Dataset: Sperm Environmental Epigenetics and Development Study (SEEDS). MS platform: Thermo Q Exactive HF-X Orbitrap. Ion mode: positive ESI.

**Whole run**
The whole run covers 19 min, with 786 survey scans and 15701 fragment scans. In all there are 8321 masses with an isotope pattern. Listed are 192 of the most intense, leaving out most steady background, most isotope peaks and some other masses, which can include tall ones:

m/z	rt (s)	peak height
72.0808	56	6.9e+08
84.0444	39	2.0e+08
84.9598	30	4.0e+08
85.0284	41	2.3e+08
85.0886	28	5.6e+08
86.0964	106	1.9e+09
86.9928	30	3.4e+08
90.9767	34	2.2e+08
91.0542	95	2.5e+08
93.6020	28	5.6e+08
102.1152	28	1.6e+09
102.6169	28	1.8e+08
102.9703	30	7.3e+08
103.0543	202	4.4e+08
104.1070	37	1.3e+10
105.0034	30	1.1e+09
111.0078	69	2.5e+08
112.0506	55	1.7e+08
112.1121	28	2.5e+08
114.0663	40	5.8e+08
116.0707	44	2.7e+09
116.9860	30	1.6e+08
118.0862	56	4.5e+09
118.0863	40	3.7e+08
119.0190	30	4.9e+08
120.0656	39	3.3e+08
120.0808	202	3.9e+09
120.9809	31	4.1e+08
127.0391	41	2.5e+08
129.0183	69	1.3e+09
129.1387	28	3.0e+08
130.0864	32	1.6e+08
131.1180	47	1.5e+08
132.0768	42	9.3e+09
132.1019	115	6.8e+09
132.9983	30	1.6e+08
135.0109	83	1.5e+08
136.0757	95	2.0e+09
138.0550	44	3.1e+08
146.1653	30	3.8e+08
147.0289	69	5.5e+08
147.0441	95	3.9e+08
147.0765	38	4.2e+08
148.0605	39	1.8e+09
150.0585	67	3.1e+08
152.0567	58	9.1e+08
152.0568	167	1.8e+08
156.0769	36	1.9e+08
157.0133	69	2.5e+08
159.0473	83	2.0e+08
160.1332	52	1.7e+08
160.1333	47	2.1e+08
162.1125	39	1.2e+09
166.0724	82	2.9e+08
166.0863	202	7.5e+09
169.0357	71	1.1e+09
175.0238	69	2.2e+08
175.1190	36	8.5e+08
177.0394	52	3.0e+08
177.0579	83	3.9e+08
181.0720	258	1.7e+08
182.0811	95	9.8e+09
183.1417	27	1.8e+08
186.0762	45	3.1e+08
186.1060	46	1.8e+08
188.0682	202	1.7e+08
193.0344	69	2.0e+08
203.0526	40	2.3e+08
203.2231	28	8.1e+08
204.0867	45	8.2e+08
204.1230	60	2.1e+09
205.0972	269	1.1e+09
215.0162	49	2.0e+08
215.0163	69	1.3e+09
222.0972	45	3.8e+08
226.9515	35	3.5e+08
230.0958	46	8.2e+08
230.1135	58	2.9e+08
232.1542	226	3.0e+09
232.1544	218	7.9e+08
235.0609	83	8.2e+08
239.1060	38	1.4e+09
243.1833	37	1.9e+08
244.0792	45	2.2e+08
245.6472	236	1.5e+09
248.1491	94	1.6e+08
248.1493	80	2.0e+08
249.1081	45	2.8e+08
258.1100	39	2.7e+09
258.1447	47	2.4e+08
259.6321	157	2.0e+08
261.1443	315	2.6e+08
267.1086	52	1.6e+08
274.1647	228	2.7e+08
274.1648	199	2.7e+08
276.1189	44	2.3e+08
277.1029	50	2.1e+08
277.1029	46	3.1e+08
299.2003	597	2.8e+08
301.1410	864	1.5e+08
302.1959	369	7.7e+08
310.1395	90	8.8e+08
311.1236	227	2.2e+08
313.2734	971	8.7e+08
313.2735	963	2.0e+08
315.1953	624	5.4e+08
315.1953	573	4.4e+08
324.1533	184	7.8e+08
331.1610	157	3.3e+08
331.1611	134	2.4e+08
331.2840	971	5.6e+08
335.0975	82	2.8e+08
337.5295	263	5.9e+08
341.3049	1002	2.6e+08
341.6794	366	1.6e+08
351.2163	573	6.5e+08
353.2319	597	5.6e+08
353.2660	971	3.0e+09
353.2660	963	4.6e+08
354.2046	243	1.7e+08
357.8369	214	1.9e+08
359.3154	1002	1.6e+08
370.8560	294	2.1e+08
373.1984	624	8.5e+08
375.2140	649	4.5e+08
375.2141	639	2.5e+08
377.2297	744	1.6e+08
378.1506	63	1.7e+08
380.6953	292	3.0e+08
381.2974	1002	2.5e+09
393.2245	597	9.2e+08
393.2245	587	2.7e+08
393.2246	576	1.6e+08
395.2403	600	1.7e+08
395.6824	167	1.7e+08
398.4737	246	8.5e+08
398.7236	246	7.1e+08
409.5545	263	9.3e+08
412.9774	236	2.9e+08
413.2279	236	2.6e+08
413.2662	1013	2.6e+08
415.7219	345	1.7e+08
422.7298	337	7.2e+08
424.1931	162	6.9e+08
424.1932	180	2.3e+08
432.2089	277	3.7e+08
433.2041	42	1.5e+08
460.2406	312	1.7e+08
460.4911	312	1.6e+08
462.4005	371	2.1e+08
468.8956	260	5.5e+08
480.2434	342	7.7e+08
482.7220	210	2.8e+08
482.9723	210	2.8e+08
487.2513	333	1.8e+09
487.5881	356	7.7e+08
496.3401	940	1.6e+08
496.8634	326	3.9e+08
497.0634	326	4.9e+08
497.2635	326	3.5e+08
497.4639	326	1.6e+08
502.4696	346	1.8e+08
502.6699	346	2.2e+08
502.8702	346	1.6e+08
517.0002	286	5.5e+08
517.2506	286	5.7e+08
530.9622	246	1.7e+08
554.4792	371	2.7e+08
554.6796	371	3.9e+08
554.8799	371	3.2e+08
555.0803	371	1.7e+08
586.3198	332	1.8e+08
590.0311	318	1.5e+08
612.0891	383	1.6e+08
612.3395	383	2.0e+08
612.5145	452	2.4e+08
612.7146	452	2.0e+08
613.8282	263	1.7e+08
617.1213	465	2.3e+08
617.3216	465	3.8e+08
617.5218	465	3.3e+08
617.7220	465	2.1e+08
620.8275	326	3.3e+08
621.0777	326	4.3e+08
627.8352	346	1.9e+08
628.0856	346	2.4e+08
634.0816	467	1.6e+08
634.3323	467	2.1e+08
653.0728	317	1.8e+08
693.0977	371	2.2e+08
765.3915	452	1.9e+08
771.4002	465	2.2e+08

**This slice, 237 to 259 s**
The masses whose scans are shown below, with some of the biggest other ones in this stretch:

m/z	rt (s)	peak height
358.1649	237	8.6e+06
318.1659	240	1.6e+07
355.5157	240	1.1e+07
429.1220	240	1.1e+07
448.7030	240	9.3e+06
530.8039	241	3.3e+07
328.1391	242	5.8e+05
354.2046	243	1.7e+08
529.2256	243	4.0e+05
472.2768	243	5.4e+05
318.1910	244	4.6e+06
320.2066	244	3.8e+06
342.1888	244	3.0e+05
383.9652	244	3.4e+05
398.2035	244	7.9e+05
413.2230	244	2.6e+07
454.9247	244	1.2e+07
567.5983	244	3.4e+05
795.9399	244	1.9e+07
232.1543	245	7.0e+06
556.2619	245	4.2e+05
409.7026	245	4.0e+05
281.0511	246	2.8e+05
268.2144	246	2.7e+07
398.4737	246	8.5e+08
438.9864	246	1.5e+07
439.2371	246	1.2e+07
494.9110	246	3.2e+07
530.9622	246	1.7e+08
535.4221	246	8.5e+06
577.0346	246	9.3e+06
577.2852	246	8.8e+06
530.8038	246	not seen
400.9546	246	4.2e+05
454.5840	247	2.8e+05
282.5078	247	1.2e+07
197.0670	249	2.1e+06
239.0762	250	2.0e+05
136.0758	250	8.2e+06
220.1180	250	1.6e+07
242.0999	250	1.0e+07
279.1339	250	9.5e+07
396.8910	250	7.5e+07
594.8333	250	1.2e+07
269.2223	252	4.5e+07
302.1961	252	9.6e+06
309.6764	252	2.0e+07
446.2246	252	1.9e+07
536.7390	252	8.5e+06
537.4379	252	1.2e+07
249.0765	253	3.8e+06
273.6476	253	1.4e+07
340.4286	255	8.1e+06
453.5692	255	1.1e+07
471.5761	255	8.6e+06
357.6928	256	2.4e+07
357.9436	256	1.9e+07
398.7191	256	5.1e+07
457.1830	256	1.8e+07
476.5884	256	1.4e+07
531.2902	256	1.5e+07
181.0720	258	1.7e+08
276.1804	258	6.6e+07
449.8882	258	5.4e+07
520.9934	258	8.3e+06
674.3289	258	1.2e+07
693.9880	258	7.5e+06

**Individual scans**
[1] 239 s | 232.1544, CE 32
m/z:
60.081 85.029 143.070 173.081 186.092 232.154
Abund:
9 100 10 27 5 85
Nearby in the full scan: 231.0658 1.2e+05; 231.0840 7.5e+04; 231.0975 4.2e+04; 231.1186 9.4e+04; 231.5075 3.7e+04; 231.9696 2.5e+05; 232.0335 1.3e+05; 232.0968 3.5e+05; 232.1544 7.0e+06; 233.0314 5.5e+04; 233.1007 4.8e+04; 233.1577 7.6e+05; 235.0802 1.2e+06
[M]+ of CAR 4:0, C11H22NO4; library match, given at the level the spectrum supports. Branching and the place of the chain on the backbone are not determined. Compound class: acylcarnitine.
Peak assignments: 232.154 C11H22NO4+ precursor | 173.081 C8H13O4+ (loss of C3H9N) | 85.029 C4H5O2+ | 60.081 C3H10N+

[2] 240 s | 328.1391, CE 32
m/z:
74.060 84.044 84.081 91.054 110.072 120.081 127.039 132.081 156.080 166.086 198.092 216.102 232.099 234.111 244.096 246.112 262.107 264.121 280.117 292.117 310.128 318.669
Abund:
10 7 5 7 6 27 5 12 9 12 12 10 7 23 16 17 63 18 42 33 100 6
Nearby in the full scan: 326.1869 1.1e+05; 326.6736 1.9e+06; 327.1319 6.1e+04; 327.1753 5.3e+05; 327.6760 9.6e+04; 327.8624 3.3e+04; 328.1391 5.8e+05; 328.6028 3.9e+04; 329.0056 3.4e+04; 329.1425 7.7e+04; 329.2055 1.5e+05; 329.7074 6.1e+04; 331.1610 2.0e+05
Ion C15H22NO7+, likely [M+H]+ of C15H21NO7; structure open. (p = 0.97).
Peak assignments: 310.128 C15H20NO6+ (loss of H2O) | 280.117 C14H18NO5+ (loss of CH4O2) | 262.107 C14H16NO4+ | 246.112 C14H16NO3+ | 216.102 C13H14NO2+ | 198.092 C13H12NO+ | 166.086 C9H12NO2+ | 156.080 C11H10N+ | 132.081 C9H10N+ | 127.039 C6H7O3+ | 120.081 C8H10N+ | 91.054 C7H7+ | 84.081 C5H10N+ | 84.044 C4H6NO+ | 74.060 C3H8NO+

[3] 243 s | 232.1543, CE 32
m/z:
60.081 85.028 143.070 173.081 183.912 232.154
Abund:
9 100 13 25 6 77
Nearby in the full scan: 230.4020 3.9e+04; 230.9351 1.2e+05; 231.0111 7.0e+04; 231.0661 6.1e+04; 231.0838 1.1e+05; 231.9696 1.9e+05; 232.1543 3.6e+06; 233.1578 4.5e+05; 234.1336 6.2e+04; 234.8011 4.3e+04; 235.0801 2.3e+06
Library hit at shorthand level: CAR 4:0 | C11H22NO4 | [M]+. Belongs to acylcarnitine.
Peak assignments: 232.154 C11H22NO4+ precursor | 173.081 C8H13O4+ (loss of C3H9N) | 85.028 C4H5O2+ | 60.081 C3H10N+

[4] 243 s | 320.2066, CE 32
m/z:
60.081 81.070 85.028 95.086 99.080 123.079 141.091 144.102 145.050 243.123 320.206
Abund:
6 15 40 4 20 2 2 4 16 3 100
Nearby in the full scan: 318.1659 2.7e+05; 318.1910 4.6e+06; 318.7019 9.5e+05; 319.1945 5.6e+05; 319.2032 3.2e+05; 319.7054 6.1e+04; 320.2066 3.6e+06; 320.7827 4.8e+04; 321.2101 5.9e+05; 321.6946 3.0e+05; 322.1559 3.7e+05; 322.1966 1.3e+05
acylcarnitine; CAR 8:0;O2; C15H29NO6; [M+H]+.
Peak assignments: 320.206 C15H30NO6+ precursor | 243.123 C12H19O5+ | 145.050 C6H9O4+ | 144.102 C7H14NO2+ | 141.091 C8H13O2+ | 99.080 C6H11O+ | 95.086 C7H11+ | 85.028 C4H5O2+ | 81.070 C6H9+ | 60.081 C3H10N+

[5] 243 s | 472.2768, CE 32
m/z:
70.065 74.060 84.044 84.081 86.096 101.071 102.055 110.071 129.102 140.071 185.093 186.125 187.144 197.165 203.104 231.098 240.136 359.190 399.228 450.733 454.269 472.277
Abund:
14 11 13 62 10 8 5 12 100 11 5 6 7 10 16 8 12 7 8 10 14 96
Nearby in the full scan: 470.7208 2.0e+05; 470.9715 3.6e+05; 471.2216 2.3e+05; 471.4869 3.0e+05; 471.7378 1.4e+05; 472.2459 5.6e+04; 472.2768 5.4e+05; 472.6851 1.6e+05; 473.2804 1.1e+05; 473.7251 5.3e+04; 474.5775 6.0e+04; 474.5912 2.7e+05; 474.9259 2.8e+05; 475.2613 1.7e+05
Ion formula probably C21H38N5O7+. (p = 0.76).
Peak assignments: 472.277 C21H38N5O7+ precursor | 240.136 C13H20O4+• | 231.098 C9H15N2O5+ | 197.165 C11H21N2O+ | 187.144 C9H19N2O2+ | 140.071 C7H10NO2+ | 129.102 C6H13N2O+ | 110.071 C5H8N3+ | 102.055 C4H8NO2+ | 101.071 C4H9N2O+ | 86.096 C5H12N+ | 84.081 C5H10N+ | 84.044 C4H6NO+ | 74.060 C3H8NO+ | 70.065 C4H8N+

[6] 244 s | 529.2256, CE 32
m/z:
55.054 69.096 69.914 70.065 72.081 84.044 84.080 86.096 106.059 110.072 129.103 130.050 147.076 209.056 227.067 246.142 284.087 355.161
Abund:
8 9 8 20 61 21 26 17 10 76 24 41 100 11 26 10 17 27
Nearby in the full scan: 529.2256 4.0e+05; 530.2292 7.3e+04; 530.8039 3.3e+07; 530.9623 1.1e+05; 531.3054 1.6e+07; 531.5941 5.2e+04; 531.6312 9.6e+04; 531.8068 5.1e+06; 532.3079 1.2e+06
Ion C21H33N6O10+, likely [M+H]+ of C21H32N6O10; structure open. (p = 0.86).
Possible structures for C21H32N6O10 [M+H]+ (probability): CC(C)C(NC(=O)CNC(=O)C(CC(=O)O)NC(=O)C1CCC(=O)N1)C(=O)NC(CCC(N)=O)C(=O)O (in silico), p=0.16 | none of these, p=0.84
Peak assignments: 284.087 C9H12N6O5+• | 209.056 C9H9N2O4+ | 147.076 C5H11N2O3+ | 130.050 C5H8NO3+ | 129.103 C6H13N2O+ | 110.072 C5H8N3+ | 86.096 C5H12N+ | 84.080 C5H10N+ | 84.044 C4H6NO+ | 72.081 C4H10N+ | 70.065 C4H8N+ | 55.054 C4H7+

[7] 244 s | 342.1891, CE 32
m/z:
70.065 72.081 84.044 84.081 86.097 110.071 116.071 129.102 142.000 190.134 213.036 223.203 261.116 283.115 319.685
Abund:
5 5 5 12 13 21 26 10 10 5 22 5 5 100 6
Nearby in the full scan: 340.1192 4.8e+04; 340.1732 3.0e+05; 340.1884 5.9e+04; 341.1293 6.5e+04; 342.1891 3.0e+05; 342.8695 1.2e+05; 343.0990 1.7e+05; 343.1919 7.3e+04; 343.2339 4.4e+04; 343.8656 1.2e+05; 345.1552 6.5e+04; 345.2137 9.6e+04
Appears at about the same time as scan 4, and the two masses fit one molecule, C15H29NO6, as [M+H]+ there and [M+Na]+ here. A weak lead: CAR 8:0;O2, C15H29NO6, [M+Na]+. Another ion of the same compound would help confirm this. (p = 0.75).
Peak assignments: 283.115 C12H20NaO6+ (loss of C3H9N) | 223.203 C13H28NaO+ | 116.071 C5H10NO2+ | 86.097 C5H12N+ | 84.081 C5H10N+ | 84.044 C4H6NO+ | 72.081 C4H10N+ | 70.065 C4H8N+

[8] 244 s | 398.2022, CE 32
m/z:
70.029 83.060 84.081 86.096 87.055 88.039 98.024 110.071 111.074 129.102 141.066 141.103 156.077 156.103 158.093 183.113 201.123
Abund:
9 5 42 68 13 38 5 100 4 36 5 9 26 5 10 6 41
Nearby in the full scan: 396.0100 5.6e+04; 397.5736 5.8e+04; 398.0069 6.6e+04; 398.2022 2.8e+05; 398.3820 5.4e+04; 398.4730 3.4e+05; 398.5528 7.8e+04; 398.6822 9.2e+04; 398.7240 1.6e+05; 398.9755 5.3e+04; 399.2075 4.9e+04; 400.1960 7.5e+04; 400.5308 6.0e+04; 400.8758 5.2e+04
Fragments with one fitting formula: 158.093 C6H12N3O2+, 156.077 C6H10N3O2+, 141.103 C7H13N2O+, 141.066 C6H9N2O2+, 129.102 C6H13N2O+, 110.071 C5H8N3+, 88.039 C3H6NO2+, 87.055 C3H7N2O+, 86.096 C5H12N+, 84.081 C5H10N+, 83.060 C4H7N2+, 70.029 C3H4NO+. Formula: undetermined. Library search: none. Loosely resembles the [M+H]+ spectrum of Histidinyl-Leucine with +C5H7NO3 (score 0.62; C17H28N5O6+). The spectrum may be mixed.

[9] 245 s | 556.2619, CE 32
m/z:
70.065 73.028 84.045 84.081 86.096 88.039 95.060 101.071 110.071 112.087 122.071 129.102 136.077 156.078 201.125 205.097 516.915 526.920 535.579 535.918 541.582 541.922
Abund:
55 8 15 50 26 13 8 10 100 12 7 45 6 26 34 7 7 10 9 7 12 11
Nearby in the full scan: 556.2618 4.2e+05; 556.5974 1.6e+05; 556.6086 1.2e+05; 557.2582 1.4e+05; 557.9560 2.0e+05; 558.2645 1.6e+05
Fragments with one fitting formula: 129.102 C6H13N2O+, 122.071 C6H8N3+, 110.071 C5H8N3+, 101.071 C4H9N2O+, 95.060 C5H7N2+, 88.039 C3H6NO2+, 86.096 C5H12N+, 84.081 C5H10N+, 84.045 C4H6NO+, 73.028 C3H5O2+, 70.065 C4H8N+. Formula: undetermined. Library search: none.

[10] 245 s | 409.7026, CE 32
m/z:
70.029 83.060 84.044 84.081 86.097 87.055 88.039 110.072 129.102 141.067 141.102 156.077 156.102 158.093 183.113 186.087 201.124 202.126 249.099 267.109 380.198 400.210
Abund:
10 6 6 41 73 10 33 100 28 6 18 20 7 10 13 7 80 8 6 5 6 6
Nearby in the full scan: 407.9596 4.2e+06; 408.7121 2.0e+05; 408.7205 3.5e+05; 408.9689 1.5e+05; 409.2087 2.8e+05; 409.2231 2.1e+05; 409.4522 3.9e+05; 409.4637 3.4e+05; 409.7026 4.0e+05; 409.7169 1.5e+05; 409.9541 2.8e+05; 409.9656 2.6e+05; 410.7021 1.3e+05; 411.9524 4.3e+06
Fragments with one fitting formula: 156.102 C8H14NO2+, 156.077 C6H10N3O2+, 141.102 C7H13N2O+, 129.102 C6H13N2O+, 110.072 C5H8N3+, 88.039 C3H6NO2+, 87.055 C3H7N2O+, 86.097 C5H12N+, 84.081 C5H10N+, 84.044 C4H6NO+, 83.060 C4H7N2+, 70.029 C3H4NO+. Formula: undetermined. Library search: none. The spectrum may be mixed.

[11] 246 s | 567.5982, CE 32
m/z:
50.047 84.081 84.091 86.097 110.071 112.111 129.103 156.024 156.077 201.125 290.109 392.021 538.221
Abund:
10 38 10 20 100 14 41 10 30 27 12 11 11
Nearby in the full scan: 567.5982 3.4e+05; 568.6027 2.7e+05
Fragments with one fitting formula: 156.077 C6H10N3O2+, 129.103 C6H13N2O+, 110.071 C5H8N3+, 86.097 C5H12N+, 84.081 C5H10N+. Formula: undetermined. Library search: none.

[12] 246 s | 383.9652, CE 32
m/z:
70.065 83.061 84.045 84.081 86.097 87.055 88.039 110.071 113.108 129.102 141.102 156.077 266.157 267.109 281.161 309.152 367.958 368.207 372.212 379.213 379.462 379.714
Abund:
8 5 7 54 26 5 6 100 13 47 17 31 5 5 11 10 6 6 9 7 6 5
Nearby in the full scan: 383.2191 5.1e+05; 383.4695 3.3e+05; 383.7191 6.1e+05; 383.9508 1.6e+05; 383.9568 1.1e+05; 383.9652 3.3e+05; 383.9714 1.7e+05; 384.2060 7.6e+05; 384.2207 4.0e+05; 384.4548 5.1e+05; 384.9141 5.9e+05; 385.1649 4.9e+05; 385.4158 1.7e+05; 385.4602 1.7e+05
Fragments with one fitting formula: 156.077 C6H10N3O2+, 141.102 C7H13N2O+, 129.102 C6H13N2O+, 113.108 C6H13N2+, 110.071 C5H8N3+, 88.039 C3H6NO2+, 87.055 C3H7N2O+, 86.097 C5H12N+, 84.081 C5H10N+, 84.045 C4H6NO+, 83.061 C4H7N2+, 70.065 C4H8N+. Formula: undetermined. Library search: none. The spectrum may be mixed.

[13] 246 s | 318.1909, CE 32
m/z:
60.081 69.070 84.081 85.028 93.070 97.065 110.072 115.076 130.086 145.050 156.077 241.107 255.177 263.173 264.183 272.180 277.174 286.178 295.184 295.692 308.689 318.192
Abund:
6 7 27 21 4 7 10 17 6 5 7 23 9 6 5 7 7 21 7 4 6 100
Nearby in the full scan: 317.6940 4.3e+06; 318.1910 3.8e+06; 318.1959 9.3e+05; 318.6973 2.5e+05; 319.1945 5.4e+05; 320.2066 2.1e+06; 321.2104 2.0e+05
A weak lead: CAR 8:1;O2, C15H27NO6, [M+H]+. (p = 0.60) The spectrum may be mixed.
Peak assignments: 318.192 C15H28NO6+ precursor | 241.107 C12H17O5+ | 145.050 C6H9O4+ | 130.086 C6H12NO2+ | 115.076 C6H11O2+ | 97.065 C6H9O+ | 93.070 C7H9+ | 85.028 C4H5O2+ | 84.081 C5H10N+ | 69.070 C5H9+ | 60.081 C3H10N+

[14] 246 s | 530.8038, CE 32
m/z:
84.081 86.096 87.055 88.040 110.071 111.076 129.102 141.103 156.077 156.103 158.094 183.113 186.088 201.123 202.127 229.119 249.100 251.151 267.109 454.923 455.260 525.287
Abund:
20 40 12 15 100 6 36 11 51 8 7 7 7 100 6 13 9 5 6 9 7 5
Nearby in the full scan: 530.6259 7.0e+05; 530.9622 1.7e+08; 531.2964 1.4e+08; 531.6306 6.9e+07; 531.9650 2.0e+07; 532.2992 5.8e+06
Fragments with one fitting formula: 156.077 C6H10N3O2+, 141.103 C7H13N2O+, 129.102 C6H13N2O+, 110.071 C5H8N3+, 88.040 C3H6NO2+, 87.055 C3H7N2O+, 86.096 C5H12N+, 84.081 C5H10N+. Formula: undetermined. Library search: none.

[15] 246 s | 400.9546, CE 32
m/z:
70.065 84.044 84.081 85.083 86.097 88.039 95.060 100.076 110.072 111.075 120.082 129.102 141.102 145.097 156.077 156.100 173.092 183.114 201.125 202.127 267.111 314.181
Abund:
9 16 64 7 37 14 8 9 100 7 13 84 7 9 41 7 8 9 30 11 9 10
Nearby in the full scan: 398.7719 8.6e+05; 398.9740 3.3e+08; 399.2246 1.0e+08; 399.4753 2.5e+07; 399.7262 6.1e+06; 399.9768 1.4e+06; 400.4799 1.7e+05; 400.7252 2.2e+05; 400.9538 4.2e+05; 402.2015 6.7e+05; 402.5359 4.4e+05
Fragments with one fitting formula: 173.092 C7H13N2O3+, 156.077 C6H10N3O2+, 145.097 C6H13N2O2+, 141.102 C7H13N2O+, 129.102 C6H13N2O+, 110.072 C5H8N3+, 100.076 C5H10NO+, 95.060 C5H7N2+, 88.039 C3H6NO2+, 86.097 C5H12N+, 84.081 C5H10N+, 84.044 C4H6NO+, 70.065 C4H8N+. Formula: undetermined. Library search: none.

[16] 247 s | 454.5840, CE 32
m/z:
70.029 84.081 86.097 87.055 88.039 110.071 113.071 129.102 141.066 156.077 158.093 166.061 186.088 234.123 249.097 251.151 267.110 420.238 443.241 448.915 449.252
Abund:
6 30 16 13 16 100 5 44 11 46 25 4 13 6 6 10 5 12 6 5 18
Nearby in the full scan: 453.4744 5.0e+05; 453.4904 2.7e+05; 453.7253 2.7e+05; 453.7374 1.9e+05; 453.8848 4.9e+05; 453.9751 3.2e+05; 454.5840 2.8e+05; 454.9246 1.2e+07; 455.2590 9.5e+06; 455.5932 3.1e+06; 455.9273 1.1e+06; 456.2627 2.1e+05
Fragments with one fitting formula: 158.093 C6H12N3O2+, 156.077 C6H10N3O2+, 141.066 C6H9N2O2+, 129.102 C6H13N2O+, 110.071 C5H8N3+, 88.039 C3H6NO2+, 87.055 C3H7N2O+, 86.097 C5H12N+, 84.081 C5H10N+, 70.029 C3H4NO+. Formula: undetermined. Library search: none. The spectrum may be mixed.

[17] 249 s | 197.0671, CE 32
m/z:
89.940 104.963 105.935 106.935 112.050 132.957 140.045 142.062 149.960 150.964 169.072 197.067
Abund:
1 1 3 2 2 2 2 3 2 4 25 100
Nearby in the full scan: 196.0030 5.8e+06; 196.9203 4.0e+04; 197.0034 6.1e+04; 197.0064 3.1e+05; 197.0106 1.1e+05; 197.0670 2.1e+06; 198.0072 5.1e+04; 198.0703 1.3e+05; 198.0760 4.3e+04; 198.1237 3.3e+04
Ion formula probably C7H9N4O3+. The call may need more than this one scan. (p = 0.84).
Possible structures for C7H8N4O3 [M+H]+ (probability): 1,3-dimethyluric acid, Cn1c(=O)c2[nH]c(=O)[nH]c2n(C)c1=O, p=0.42 | none of these, p=0.58
Peak assignments: 197.067 C7H9N4O3+ precursor | 169.072 C6H9N4O2+ (loss of CO) | 142.062 C5H8N3O2+ (loss of C2HNO) | 140.045 C5H6N3O2+ (loss of C2H3NO) | 112.050 C4H6N3O+ (loss of C3H3NO2)

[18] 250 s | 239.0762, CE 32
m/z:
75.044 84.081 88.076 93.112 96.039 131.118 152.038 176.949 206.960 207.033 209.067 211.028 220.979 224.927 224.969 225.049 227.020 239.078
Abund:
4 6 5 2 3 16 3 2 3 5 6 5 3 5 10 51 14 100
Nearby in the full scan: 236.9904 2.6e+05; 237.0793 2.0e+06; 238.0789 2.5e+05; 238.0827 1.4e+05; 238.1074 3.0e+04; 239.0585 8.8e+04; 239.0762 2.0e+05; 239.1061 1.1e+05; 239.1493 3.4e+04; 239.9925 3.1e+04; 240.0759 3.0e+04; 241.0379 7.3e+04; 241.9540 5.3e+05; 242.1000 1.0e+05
Fragments with one fitting formula: 88.076 C4H10NO+, 84.081 C5H10N+, 75.044 C3H7O2+. Formula: undetermined. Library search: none. The spectrum may be mixed.

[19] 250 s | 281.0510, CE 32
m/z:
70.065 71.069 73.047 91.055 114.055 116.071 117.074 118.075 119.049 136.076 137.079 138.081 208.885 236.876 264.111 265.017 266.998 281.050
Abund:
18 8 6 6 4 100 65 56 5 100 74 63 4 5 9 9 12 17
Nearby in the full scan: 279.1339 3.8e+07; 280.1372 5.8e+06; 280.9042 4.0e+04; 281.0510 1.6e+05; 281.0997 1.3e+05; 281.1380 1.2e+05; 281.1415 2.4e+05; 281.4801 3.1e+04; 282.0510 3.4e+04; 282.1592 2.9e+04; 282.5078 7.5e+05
Likely siloxane background ion. This scan alone may not settle the call. (p = 0.93) The spectrum may be mixed.

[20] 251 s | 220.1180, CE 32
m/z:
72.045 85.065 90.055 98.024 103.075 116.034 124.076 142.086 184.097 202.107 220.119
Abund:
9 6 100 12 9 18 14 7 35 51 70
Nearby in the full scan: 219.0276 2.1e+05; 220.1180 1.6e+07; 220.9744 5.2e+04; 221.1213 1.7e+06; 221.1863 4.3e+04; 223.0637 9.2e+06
Putatively pantothenic acid (C9H17NO5, [M+H]+): CC(C)(CO)C(O)C(=O)NCCC(=O)O.
Peak assignments: 220.119 C9H18NO5+ precursor | 202.107 C9H16NO4+ (loss of H2O) | 184.097 C9H14NO3+ (loss of 2 H2O) | 142.086 C7H12NO2+ (loss of C2H6O3) | 124.076 C7H10NO+ | 116.034 C4H6NO3+ | 103.075 C5H11O2+ | 98.024 C4H4NO2+ | 90.055 C3H8NO2+ | 85.065 C5H9O+ | 72.045 C3H6NO+

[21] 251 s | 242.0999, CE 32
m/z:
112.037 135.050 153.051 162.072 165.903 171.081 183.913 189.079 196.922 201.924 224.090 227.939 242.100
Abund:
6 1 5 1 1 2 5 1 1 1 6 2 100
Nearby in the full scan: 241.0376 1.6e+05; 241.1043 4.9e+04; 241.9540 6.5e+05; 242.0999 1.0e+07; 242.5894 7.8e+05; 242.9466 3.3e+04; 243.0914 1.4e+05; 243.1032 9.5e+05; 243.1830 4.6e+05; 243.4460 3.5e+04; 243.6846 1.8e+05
Appears at about the same time as scan 20, and the two masses fit one molecule, C9H17NO5, as [M+H]+ there and [M+Na]+ here. Likely pantothenic acid, CC(C)(CO)C(O)C(=O)NCCC(=O)O (C9H17NO5, [M+Na]+).

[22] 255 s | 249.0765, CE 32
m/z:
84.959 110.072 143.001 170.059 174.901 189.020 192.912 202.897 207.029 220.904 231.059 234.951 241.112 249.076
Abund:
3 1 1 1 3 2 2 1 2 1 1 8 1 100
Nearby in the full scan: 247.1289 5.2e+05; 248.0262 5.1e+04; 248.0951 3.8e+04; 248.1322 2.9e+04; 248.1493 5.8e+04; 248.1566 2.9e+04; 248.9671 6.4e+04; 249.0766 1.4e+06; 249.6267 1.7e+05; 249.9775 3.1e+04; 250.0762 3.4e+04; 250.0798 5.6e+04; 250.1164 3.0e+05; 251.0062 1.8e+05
Precursor loses C3H6 to 207.029. Fragments with one fitting formula: 110.072 C5H8N3+. Formula: undetermined. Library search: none.

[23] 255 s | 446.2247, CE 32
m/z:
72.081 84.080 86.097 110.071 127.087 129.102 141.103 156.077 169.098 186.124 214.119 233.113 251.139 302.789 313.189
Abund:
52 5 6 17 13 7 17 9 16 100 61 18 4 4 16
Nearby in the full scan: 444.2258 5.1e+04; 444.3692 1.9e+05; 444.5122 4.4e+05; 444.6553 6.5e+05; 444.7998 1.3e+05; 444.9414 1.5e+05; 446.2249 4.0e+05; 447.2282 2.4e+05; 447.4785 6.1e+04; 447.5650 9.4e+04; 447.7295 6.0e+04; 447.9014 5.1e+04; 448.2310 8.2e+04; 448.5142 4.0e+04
Fragments with one fitting formula: 156.077 C6H10N3O2+, 141.103 C7H13N2O+, 127.087 C6H11N2O+, 110.071 C5H8N3+, 86.097 C5H12N+, 84.080 C5H10N+, 72.081 C4H10N+. Formula: undetermined. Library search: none.

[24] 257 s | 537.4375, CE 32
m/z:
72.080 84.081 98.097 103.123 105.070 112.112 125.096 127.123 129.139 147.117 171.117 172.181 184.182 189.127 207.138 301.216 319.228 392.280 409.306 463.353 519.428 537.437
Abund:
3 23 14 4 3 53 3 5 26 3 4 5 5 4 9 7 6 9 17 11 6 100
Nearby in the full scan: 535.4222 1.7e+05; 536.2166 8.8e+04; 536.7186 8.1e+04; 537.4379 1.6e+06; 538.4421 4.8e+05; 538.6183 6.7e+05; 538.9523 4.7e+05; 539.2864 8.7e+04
Precursor loses H2O to 519.428. Ranked ion formulas (unconfirmed): C30H57N4O4+ 0.51. If right, neutral C30H56N4O4, [M+H]+. If C30H57N4O4+: assigned product ions: 519.428 C30H55N4O3+, 463.353 C27H47N2O4+, 409.306 C23H41N2O4+, 392.280 C23H38NO4+, 207.138 C13H19O2+, 189.127 C13H17O+, 184.182 C10H22N3+, 172.181 C9H22N3+, 171.117 C13H15+, 147.117 C11H15+, 129.139 C7H17N2+, 127.123 C7H15N2+, 125.096 C8H13O+, 112.112 C7H14N+, 105.070 C8H9+, 103.123 C5H15N2+, 98.097 C6H12N+, 84.081 C5H10N+, 72.080 C4H10N+. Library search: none.

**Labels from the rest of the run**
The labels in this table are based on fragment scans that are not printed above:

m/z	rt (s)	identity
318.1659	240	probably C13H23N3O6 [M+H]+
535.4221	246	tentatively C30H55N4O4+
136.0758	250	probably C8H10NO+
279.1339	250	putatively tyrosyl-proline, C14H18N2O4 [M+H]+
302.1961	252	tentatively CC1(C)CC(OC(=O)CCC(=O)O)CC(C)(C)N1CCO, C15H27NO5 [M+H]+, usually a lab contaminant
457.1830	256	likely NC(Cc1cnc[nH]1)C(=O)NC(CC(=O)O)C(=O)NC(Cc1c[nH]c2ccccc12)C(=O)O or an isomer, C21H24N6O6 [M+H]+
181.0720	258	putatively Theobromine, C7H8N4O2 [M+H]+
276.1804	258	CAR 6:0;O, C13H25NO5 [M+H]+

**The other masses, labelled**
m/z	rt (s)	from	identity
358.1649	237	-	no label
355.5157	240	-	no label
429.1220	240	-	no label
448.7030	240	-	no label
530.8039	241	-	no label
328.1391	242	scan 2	probably C15H21NO7 [M+H]+
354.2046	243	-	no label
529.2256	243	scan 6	probably C21H32N6O10 [M+H]+
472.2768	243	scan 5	tentatively C21H38N5O7+
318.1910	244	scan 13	tentatively CAR 8:1;O2, C15H27NO6 [M+H]+ (the spectrum may be mixed)
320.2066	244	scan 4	CAR 8:0;O2, C15H29NO6 [M+H]+
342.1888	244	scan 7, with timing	probably [M+Na]+ of the molecule that gives 320.2066 (CAR 8:0;O2)
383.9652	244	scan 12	no label
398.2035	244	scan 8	no label
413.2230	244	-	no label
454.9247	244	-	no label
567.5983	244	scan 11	no label
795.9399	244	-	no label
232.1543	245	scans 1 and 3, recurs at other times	putatively CAR 4:0, C11H22NO4 [M]+ (perhaps background, or a peak's tail)
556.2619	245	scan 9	no label
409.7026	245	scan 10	no label
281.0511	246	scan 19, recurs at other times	probably a siloxane background ion (perhaps background, or a peak's tail)
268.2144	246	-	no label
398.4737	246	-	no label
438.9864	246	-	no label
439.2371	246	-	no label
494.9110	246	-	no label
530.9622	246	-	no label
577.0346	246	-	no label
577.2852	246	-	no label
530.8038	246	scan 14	no label
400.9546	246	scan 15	no label
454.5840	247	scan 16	no label
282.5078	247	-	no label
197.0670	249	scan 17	tentatively C7H9N4O3+
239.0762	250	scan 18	no label
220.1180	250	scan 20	putatively pantothenic acid, C9H17NO5 [M+H]+
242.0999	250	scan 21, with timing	probably [M+Na]+ of the molecule that gives 220.1180 (putatively pantothenic acid)
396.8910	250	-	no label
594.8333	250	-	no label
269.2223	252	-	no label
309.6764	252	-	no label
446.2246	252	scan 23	no label
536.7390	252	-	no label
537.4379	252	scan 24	no label
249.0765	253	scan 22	no label
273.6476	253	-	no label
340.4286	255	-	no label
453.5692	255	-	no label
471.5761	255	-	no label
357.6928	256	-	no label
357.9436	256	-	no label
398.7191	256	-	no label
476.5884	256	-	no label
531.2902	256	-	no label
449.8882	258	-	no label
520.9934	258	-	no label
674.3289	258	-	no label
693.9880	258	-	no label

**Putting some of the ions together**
- At 244 s, 2 masses probably come from one molecule, CAR 8:0;O2 (C15H29NO6): 320.2066 [M+H]+ and 342.1888 [M+Na]+.
- At 250 s, 2 masses probably come from one molecule, putatively pantothenic acid (C9H17NO5): 220.1180 [M+H]+ and 242.0999 [M+Na]+.